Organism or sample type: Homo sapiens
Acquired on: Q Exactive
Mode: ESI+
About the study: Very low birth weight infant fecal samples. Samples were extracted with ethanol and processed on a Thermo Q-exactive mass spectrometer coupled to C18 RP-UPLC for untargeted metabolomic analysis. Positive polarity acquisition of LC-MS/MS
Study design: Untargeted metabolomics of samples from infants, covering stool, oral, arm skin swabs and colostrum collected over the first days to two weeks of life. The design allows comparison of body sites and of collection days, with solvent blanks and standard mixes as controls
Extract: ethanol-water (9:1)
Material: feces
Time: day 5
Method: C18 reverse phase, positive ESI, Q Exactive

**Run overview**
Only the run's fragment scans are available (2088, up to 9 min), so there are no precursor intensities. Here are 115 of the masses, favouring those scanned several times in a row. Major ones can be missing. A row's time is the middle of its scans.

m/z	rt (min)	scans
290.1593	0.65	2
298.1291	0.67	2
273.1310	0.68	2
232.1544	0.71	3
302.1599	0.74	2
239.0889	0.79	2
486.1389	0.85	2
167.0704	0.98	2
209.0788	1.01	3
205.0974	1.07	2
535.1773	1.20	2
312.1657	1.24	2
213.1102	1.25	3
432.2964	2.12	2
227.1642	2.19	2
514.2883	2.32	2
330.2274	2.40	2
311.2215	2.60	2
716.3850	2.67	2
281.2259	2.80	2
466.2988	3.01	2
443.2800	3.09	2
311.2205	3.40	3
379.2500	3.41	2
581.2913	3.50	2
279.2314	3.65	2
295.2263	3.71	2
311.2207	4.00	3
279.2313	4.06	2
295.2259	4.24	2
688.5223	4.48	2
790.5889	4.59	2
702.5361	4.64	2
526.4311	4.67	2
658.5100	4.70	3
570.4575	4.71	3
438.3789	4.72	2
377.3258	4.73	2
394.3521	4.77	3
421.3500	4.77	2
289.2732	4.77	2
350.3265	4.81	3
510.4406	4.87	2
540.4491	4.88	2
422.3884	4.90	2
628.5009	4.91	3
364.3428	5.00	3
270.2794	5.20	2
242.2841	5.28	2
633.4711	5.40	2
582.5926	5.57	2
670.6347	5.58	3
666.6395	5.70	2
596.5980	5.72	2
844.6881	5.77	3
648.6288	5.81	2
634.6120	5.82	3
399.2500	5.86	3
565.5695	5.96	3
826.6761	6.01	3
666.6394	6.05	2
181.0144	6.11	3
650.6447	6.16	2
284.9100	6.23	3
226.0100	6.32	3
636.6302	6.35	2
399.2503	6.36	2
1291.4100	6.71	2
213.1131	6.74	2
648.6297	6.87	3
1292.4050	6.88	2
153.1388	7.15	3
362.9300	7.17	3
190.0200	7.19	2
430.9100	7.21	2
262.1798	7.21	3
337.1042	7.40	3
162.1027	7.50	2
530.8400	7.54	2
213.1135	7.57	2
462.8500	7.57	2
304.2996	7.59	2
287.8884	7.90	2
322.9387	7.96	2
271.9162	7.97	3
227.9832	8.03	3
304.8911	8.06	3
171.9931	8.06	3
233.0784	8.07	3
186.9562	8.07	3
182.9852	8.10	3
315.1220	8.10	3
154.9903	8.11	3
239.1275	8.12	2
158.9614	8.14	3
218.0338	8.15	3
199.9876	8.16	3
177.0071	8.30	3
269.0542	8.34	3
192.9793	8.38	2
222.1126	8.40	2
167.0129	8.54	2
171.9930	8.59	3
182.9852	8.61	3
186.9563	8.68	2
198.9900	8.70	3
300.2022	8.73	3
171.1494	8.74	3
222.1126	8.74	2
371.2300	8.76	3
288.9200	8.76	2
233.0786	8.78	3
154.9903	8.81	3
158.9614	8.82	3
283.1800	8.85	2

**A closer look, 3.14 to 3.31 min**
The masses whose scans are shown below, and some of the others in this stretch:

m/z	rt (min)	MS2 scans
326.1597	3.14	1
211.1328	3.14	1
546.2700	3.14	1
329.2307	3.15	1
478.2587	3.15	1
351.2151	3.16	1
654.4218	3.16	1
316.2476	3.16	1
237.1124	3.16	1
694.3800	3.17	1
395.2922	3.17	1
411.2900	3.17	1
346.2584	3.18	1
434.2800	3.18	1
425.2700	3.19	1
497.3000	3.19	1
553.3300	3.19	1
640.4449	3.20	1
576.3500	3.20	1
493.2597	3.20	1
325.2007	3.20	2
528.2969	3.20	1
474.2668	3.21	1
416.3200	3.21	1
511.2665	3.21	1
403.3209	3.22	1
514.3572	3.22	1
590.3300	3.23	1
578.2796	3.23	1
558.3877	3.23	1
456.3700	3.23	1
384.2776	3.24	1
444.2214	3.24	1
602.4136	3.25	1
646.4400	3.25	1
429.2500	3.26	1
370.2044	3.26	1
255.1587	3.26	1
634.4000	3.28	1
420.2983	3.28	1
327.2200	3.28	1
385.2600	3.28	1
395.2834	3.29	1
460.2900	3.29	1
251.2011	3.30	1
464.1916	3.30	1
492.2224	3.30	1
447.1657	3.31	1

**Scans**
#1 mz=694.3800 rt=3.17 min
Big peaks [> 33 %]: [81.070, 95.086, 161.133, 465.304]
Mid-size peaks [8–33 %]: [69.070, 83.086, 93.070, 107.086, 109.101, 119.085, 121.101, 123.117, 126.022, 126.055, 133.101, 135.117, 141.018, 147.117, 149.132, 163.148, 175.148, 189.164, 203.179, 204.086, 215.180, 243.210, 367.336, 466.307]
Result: Low-mass fragments fit 163.148 C12H19+, 161.133 C12H17+, 149.132 C11H17+, 147.117 C11H15+, 135.117 C10H15+, 133.101 C10H13+, 123.117 C9H15+, 121.101 C9H13+, 119.085 C9H11+, 109.101 C8H13+, 107.086 C8H11+, 95.086 C7H11+, 93.070 C7H9+, 83.086 C6H11+, 81.070 C6H9+, 69.070 C5H9+. Ranked ion formulas (unconfirmed): C36H56NO12+ 0.15.

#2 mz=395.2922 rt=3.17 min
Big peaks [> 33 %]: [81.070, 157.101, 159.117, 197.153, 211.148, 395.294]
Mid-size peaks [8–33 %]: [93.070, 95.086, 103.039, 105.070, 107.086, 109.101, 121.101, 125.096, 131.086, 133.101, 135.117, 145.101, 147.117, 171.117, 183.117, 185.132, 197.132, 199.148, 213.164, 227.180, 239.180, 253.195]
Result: Composition C27H39O2+; not identified further. Likely class: Steroids and steroid derivatives.
Annotated peaks:
  81.070: C6H9+
  93.070: C7H9+
  95.086: C7H11+
  105.070: C8H9+
  107.086: C8H11+
  109.101: C8H13+
  121.101: C9H13+
  125.096: C8H13O+
  131.086: C10H11+
  133.101: C10H13+
  135.117: C10H15+
  145.101: C11H13+
  147.117: C11H15+
  157.101: C12H13+
  159.117: C12H15+
  171.117: C13H15+
  183.117: C14H15+
  185.132: C14H17+
  197.132: C15H17+
  197.153: C12H21O2+
  199.148: C15H19+
  211.148: C16H19+
  213.164: C16H21+
  227.180: C17H23+
  239.180: C18H23+
  253.195: C19H25+
  395.294: C27H39O2+ precursor

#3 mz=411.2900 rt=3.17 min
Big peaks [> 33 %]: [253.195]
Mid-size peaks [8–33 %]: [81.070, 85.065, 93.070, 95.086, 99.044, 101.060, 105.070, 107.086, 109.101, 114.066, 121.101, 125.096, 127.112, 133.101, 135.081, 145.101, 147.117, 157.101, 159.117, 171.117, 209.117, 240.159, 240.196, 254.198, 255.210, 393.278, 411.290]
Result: Composition C27H39O3+; not identified further. Likely class: Steroids and steroid derivatives.
Annotated peaks:
  81.070: C6H9+
  85.065: C5H9O+
  93.070: C7H9+
  95.086: C7H11+
  99.044: C5H7O2+
  101.060: C5H9O2+
  105.070: C8H9+
  107.086: C8H11+
  109.101: C8H13+
  121.101: C9H13+
  125.096: C8H13O+
  127.112: C8H15O+
  133.101: C10H13+
  135.081: C9H11O+
  145.101: C11H13+
  147.117: C11H15+
  157.101: C12H13+
  159.117: C12H15+
  171.117: C13H15+
  209.117: C12H17O3+
  253.195: C19H25+
  255.210: C19H27+
  393.278: C27H37O2+ loss of H2O
  411.290: C27H39O3+ precursor

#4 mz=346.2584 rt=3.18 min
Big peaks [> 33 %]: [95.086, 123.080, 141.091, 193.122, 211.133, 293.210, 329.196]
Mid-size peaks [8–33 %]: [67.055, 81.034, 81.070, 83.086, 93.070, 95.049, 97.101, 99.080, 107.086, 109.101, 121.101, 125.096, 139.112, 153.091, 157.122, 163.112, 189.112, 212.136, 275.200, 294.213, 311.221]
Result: C18H36NO5+; most likely C18H32O5 as [M+NH4]+. No structure assigned.
Annotated peaks:
  67.055: C5H7+
  81.034: C5H5O+
  81.070: C6H9+
  83.086: C6H11+
  93.070: C7H9+
  95.049: C6H7O+
  95.086: C7H11+
  97.101: C7H13+
  99.080: C6H11O+
  107.086: C8H11+
  109.101: C8H13+
  121.101: C9H13+
  123.080: C8H11O+
  125.096: C8H13O+
  139.112: C9H15O+
  141.091: C8H13O2+
  153.091: C9H13O2+
  157.122: C9H17O2+
  163.112: C11H15O+
  189.112: C9H17O4+
  275.200: C18H27O2+
  293.210: C18H29O3+ loss of 2 H2O + NH3
  311.221: C18H31O4+ loss of H2O + NH3

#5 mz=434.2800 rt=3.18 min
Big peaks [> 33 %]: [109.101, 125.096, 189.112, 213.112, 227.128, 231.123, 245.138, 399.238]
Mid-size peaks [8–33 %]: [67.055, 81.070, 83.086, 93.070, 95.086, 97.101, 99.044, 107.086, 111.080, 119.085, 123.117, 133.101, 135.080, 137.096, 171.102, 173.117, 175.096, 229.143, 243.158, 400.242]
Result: Low-mass fragments fit 133.101 C10H13+, 123.117 C9H15+, 119.085 C9H11+, 109.101 C8H13+, 107.086 C8H11+, 97.101 C7H13+, 95.086 C7H11+, 93.070 C7H9+, 83.086 C6H11+, 81.070 C6H9+, 67.055 C5H7+.

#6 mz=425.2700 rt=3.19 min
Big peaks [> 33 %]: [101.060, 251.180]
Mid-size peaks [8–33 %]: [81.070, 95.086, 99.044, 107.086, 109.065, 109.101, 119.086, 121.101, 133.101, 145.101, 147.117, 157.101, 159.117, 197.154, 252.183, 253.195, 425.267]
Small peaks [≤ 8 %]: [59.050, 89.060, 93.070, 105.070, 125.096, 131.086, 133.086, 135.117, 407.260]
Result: Ranked ion formulas (unconfirmed): C27H37O4+ 0.85. The first would be C27H36O4 as [M+H]+. Under C27H37O4+: assigned product ions: 407.260 C27H35O3+, 253.195 C19H25+, 251.180 C19H23+, 197.154 C12H21O2+, 159.117 C12H15+, 157.101 C12H13+, 147.117 C11H15+, 145.101 C11H13+, 135.117 C10H15+, 133.101 C10H13+, 131.086 C10H11+, 125.096 C8H13O+, 121.101 C9H13+, 119.086 C9H11+, 109.101 C8H13+, 109.065 C7H9O+, 107.086 C8H11+, 105.070 C8H9+, 101.060 C5H9O2+, 99.044 C5H7O2+, 95.086 C7H11+, 93.070 C7H9+, 81.070 C6H9+, 59.050 C3H7O+.

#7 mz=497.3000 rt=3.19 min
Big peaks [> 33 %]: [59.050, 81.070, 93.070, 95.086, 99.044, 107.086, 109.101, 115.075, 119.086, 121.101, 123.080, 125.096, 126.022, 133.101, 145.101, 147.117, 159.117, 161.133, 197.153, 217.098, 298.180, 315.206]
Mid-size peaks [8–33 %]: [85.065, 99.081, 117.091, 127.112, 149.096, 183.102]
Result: Low-mass fragments fit 161.133 C12H17+, 159.117 C12H15+, 147.117 C11H15+, 145.101 C11H13+, 133.101 C10H13+, 121.101 C9H13+, 119.086 C9H11+, 109.101 C8H13+, 107.086 C8H11+, 95.086 C7H11+, 93.070 C7H9+, 81.070 C6H9+, 59.050 C3H7O+. Ranked ion formulas (unconfirmed): C29H41N2O5+ 0.11.

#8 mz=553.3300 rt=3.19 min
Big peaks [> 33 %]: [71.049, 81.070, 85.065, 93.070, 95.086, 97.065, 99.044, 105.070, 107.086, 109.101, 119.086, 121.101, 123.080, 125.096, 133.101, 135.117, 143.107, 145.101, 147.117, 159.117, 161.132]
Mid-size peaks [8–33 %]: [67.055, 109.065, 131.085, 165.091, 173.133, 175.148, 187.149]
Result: Tentative composition C29H49N2O6S+. This scan alone may not settle the call.
Annotated peaks:
  67.055: C5H7+
  71.049: C4H7O+
  81.070: C6H9+
  85.065: C5H9O+
  93.070: C7H9+
  95.086: C7H11+
  97.065: C6H9O+
  99.044: C5H7O2+
  105.070: C8H9+
  107.086: C8H11+
  109.065: C7H9O+
  109.101: C8H13+
  119.086: C9H11+
  121.101: C9H13+
  123.080: C8H11O+
  125.096: C8H13O+
  131.085: C10H11+
  133.101: C10H13+
  135.117: C10H15+
  143.107: C8H15O2+
  145.101: C11H13+
  147.117: C11H15+
  159.117: C12H15+
  161.132: C12H17+
  165.091: C10H13O2+
  173.133: C13H17+
  175.148: C13H19+
  187.149: C14H19+

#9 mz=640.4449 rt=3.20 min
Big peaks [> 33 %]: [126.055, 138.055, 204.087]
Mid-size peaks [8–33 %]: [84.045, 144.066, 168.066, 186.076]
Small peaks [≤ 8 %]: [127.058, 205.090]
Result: Composition C35H62NO9+; not identified further. Likely class: Steroids and steroid derivatives.
Annotated peaks:
  84.045: C4H6NO+
  126.055: C6H8NO2+
  138.055: C7H8NO2+
  144.066: C6H10NO3+
  168.066: C8H10NO3+
  186.076: C8H12NO4+
  204.087: C8H14NO5+

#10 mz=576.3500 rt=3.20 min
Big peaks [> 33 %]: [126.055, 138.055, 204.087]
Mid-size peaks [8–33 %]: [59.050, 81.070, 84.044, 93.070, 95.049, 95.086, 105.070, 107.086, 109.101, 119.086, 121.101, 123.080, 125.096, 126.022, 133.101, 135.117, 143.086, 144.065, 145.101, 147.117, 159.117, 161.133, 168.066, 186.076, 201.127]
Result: Low-mass fragments fit 161.133 C12H17+, 159.117 C12H15+, 147.117 C11H15+, 145.101 C11H13+, 144.065 C6H10NO3+, 143.086 C11H11+, 135.117 C10H15+, 133.101 C10H13+, 121.101 C9H13+, 119.086 C9H11+, 109.101 C8H13+, 107.086 C8H11+, 105.070 C8H9+, 95.086 C7H11+, 93.070 C7H9+, 84.044 C4H6NO+, 81.070 C6H9+, 59.050 C3H7O+.

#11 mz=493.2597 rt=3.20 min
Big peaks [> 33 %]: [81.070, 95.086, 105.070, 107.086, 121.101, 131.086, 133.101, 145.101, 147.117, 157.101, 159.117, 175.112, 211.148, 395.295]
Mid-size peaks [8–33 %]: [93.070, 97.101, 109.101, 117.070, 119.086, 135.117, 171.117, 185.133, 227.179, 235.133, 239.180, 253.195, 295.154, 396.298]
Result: Low-mass fragments fit 159.117 C12H15+, 157.101 C12H13+, 147.117 C11H15+, 145.101 C11H13+, 135.117 C10H15+, 133.101 C10H13+, 131.086 C10H11+, 121.101 C9H13+, 119.086 C9H11+, 117.070 C9H9+, 109.101 C8H13+, 107.086 C8H11+, 105.070 C8H9+, 97.101 C7H13+, 95.086 C7H11+, 93.070 C7H9+, 81.070 C6H9+.

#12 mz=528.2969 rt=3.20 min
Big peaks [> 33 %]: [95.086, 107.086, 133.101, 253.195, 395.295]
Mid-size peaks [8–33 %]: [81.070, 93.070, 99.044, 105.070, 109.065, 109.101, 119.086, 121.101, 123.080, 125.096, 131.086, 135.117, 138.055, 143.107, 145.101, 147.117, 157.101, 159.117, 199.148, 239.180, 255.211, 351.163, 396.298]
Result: Low-mass fragments fit 159.117 C12H15+, 157.101 C12H13+, 147.117 C11H15+, 145.101 C11H13+, 135.117 C10H15+, 133.101 C10H13+, 131.086 C10H11+, 121.101 C9H13+, 119.086 C9H11+, 109.101 C8H13+, 107.086 C8H11+, 105.070 C8H9+, 95.086 C7H11+, 93.070 C7H9+, 81.070 C6H9+. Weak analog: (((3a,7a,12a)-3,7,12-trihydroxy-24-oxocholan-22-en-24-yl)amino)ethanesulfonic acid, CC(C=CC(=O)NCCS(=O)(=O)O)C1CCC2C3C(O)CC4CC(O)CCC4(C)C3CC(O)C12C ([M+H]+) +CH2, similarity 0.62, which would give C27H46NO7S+.

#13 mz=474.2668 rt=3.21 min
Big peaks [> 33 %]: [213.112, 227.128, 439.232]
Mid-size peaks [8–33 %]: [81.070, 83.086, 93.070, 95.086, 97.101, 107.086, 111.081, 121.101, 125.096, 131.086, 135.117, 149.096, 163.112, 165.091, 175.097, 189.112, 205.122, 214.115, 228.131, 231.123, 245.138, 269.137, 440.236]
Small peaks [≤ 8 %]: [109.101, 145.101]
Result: Mass differences fit H2O + NH3 to 439.232. Low-mass fragments fit 145.101 C11H13+, 135.117 C10H15+, 131.086 C10H11+, 121.101 C9H13+, 109.101 C8H13+, 107.086 C8H11+, 97.101 C7H13+, 95.086 C7H11+, 93.070 C7H9+, 83.086 C6H11+, 81.070 C6H9+.

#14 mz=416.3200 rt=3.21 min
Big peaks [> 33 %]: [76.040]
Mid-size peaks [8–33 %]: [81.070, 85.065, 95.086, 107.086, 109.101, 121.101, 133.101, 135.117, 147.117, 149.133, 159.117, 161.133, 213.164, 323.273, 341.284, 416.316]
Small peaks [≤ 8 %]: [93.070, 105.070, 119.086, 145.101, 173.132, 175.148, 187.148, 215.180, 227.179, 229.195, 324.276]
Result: [M+H-H2O]+ of C26H43NO4, probably Glycolithocholic acid, CC(CCC(=O)NCC(=O)O)C1CCC2C3CCC4CC(O)CCC4(C)C3CCC12C. Likely class: Steroids and steroid derivatives.
Annotated peaks:
  76.040: C2H6NO2+
  81.070: C6H9+
  85.065: C5H9O+
  93.070: C7H9+
  95.086: C7H11+
  105.070: C8H9+
  107.086: C8H11+
  109.101: C8H13+
  119.086: C9H11+
  121.101: C9H13+
  133.101: C10H13+
  135.117: C10H15+
  145.101: C11H13+
  147.117: C11H15+
  149.133: C11H17+
  159.117: C12H15+
  161.133: C12H17+
  173.132: C13H17+
  175.148: C13H19+
  187.148: C14H19+
  213.164: C16H21+
  215.180: C16H23+
  227.179: C17H23+
  229.195: C17H25+
  323.273: C24H35+ loss of C2H7NO3
  341.284: C24H37O+ loss of C2H5NO2
  416.316: C26H42NO3+ precursor
Ranked candidates for C26H43NO4 [M+H-H2O]+:
  Glycolithocholic acid, CC(CCC(=O)NCC(=O)O)C1CCC2C3CCC4CC(O)CCC4(C)C3CCC12C: 0.82
  none of these: 0.18

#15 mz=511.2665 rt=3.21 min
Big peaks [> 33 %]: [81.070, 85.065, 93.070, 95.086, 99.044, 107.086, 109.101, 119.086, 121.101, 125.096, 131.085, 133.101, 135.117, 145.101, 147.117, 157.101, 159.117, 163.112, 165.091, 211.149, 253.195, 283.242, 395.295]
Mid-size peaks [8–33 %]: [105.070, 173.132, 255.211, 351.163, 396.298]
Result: Low-mass fragments fit 173.132 C13H17+, 159.117 C12H15+, 157.101 C12H13+, 147.117 C11H15+, 145.101 C11H13+, 135.117 C10H15+, 133.101 C10H13+, 131.085 C10H11+, 121.101 C9H13+, 119.086 C9H11+, 109.101 C8H13+, 107.086 C8H11+, 105.070 C8H9+, 95.086 C7H11+, 93.070 C7H9+, 81.070 C6H9+.

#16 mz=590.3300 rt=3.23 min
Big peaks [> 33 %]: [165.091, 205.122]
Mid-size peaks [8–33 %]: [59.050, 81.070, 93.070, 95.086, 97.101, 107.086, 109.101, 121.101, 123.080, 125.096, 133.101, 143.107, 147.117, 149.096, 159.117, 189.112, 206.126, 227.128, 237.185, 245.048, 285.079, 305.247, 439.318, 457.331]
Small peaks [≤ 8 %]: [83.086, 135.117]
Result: Low-mass fragments fit 159.117 C12H15+, 147.117 C11H15+, 135.117 C10H15+, 133.101 C10H13+, 121.101 C9H13+, 109.101 C8H13+, 107.086 C8H11+, 97.101 C7H13+, 95.086 C7H11+, 93.070 C7H9+, 83.086 C6H11+, 81.070 C6H9+, 59.050 C3H7O+.

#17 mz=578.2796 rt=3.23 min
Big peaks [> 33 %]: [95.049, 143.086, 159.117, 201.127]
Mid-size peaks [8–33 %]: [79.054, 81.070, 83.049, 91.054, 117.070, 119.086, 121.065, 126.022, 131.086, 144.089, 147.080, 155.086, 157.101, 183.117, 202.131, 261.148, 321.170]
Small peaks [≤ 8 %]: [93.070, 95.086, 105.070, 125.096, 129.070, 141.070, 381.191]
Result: C26H44NO13+; most likely C26H40O13 as [M+NH4]+. No structure assigned.
Annotated peaks:
  79.054: C6H7+
  81.070: C6H9+
  83.049: C5H7O+
  91.054: C7H7+
  93.070: C7H9+
  95.049: C6H7O+
  95.086: C7H11+
  105.070: C8H9+
  117.070: C9H9+
  119.086: C9H11+
  121.065: C8H9O+
  125.096: C8H13O+
  129.070: C10H9+
  131.086: C10H11+
  141.070: C11H9+
  143.086: C11H11+
  147.080: C10H11O+
  155.086: C12H11+
  157.101: C12H13+
  159.117: C12H15+
  183.117: C14H15+
  201.127: C14H17O+
  261.148: C16H21O3+
  321.170: C18H25O5+
  381.191: C20H29O7+

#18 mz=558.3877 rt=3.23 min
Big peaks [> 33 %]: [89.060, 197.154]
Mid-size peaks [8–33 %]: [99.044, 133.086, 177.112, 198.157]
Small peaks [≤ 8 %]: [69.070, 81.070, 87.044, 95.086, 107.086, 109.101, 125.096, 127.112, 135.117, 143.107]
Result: Low-mass fragments fit 135.117 C10H15+, 107.086 C8H11+, 95.086 C7H11+, 89.060 C4H9O2+.

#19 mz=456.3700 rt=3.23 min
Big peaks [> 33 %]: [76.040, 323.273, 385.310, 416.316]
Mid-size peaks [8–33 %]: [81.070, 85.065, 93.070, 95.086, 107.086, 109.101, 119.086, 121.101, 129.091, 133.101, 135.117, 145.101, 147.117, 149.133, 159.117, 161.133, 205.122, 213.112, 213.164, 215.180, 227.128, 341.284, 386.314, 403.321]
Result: Tentative composition C26H50NO5+. This scan alone may not settle the call.
Annotated peaks:
  81.070: C6H9+
  85.065: C5H9O+
  93.070: C7H9+
  95.086: C7H11+
  107.086: C8H11+
  109.101: C8H13+
  119.086: C9H11+
  121.101: C9H13+
  129.091: C7H13O2+
  133.101: C10H13+
  135.117: C10H15+
  145.101: C11H13+
  147.117: C11H15+
  149.133: C11H17+
  159.117: C12H15+
  161.133: C12H17+
  205.122: C13H17O2+
  213.112: C11H17O4+
  213.164: C16H21+
  215.180: C16H23+
  227.128: C12H19O4+
  323.273: C24H35+
  341.284: C24H37O+
  385.310: C26H41O2+
  403.321: C26H43O3+ loss of 2 H2O + NH3

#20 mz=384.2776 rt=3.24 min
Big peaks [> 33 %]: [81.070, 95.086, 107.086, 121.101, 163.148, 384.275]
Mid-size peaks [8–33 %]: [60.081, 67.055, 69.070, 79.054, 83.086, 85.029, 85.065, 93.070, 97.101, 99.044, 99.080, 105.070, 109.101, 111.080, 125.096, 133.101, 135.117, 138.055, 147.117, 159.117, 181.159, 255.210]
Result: Tentative composition C21H38NO5+. Another ion of the same compound would help confirm this.
Annotated peaks:
  60.081: C3H10N+
  67.055: C5H7+
  69.070: C5H9+
  79.054: C6H7+
  81.070: C6H9+
  83.086: C6H11+
  85.029: C4H5O2+
  85.065: C5H9O+
  93.070: C7H9+
  95.086: C7H11+
  97.101: C7H13+
  99.044: C5H7O2+
  99.080: C6H11O+
  105.070: C8H9+
  107.086: C8H11+
  109.101: C8H13+
  111.080: C7H11O+
  121.101: C9H13+
  125.096: C8H13O+
  133.101: C10H13+
  135.117: C10H15+
  138.055: C7H8NO2+
  147.117: C11H15+
  159.117: C12H15+
  163.148: C12H19+
  181.159: C12H21O+
  255.210: C19H27+
  384.275: C21H38NO5+ precursor

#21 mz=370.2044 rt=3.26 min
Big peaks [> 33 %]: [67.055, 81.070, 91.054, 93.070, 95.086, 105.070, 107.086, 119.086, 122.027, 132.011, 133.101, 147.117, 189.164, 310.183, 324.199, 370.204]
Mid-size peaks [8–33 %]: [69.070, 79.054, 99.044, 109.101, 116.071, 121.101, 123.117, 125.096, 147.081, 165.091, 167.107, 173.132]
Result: C19H32NO4S+; most likely C19H31NO4S as [M+H]+. No structure assigned.
Annotated peaks:
  67.055: C5H7+
  69.070: C5H9+
  79.054: C6H7+
  81.070: C6H9+
  91.054: C7H7+
  93.070: C7H9+
  95.086: C7H11+
  99.044: C5H7O2+
  105.070: C8H9+
  107.086: C8H11+
  109.101: C8H13+
  116.071: C5H10NO2+
  119.086: C9H11+
  121.101: C9H13+
  122.027: C3H8NO2S+
  123.117: C9H15+
  125.096: C8H13O+
  132.011: C4H6NO2S+
  133.101: C10H13+
  147.081: C10H11O+
  147.117: C11H15+
  165.091: C10H13O2+
  167.107: C10H15O2+
  173.132: C13H17+
  189.164: C14H21+
  310.183: C17H28NO2S+ loss of C2H4O2
  324.199: C18H30NO2S+ loss of CH2O2
  370.204: C19H32NO4S+ precursor
Ranked candidates for C19H31NO4S [M+H]+:
  CCCCCCCC=CC=CC=CC(CC(=O)O)SCC(N)C(=O)O (in silico): 0.14
  none of these: 0.86

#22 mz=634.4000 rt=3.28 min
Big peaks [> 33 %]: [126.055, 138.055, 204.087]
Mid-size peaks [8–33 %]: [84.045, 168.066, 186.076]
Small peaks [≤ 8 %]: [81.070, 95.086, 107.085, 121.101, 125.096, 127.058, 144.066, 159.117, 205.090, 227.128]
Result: Low-mass fragments fit 159.117 C12H15+, 144.066 C6H10NO3+, 84.045 C4H6NO+.

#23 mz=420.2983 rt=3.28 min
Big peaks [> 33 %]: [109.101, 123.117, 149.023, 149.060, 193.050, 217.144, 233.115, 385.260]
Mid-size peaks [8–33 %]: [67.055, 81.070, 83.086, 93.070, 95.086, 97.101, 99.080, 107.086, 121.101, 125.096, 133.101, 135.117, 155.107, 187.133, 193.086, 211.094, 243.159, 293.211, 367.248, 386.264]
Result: Mass differences fit H2O + NH3 to 385.260. Low-mass fragments fit 135.117 C10H15+, 133.101 C10H13+, 123.117 C9H15+, 121.101 C9H13+, 109.101 C8H13+, 107.086 C8H11+, 97.101 C7H13+, 95.086 C7H11+, 93.070 C7H9+, 83.086 C6H11+, 81.070 C6H9+, 67.055 C5H7+.

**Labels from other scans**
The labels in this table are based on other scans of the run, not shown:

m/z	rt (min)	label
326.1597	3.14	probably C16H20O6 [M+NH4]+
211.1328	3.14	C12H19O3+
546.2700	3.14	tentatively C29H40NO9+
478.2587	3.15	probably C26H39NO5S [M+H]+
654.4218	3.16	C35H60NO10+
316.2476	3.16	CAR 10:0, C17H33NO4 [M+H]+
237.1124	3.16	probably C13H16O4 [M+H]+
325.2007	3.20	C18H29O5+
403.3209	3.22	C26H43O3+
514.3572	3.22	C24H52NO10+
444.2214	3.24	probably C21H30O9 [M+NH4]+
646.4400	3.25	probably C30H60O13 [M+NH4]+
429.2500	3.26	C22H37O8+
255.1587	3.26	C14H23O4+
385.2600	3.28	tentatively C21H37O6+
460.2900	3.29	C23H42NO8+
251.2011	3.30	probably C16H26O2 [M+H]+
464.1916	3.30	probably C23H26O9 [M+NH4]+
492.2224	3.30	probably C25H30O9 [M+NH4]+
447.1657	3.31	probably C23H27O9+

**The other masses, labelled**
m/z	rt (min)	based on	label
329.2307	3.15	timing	probably [M+H]+ of the molecule that gives 346.2584 (C18H32O5)
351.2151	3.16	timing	probably [M+Na]+ of the molecule that gives 346.2584 (C18H32O5)
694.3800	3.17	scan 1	unlabelled
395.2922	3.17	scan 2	C27H39O2+
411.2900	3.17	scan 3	C27H39O3+
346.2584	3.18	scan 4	probably C18H32O5 [M+NH4]+
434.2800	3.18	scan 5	unlabelled
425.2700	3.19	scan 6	unlabelled
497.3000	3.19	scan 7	unlabelled
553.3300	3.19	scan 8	tentatively C29H49N2O6S+
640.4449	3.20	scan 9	C35H62NO9+
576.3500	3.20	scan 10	unlabelled
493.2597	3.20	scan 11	unlabelled
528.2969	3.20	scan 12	unlabelled
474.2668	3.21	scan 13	unlabelled
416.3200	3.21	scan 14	likely Glycolithocholic acid, C26H43NO4 [M+H-H2O]+
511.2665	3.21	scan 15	unlabelled
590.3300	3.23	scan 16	unlabelled
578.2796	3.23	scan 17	probably C26H40O13 [M+NH4]+
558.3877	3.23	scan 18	unlabelled
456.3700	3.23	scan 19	tentatively C26H50NO5+
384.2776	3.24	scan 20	tentatively C21H38NO5+
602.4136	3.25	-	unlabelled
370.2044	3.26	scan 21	probably C19H31NO4S [M+H]+
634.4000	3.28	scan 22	unlabelled
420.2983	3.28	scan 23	unlabelled
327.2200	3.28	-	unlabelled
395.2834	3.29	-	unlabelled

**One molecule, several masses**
- At 3.18 min, 3 masses probably come from one molecule, C18H32O5: 346.2584 [M+NH4]+, 329.2307 [M+H]+ and 351.2151 [M+Na]+.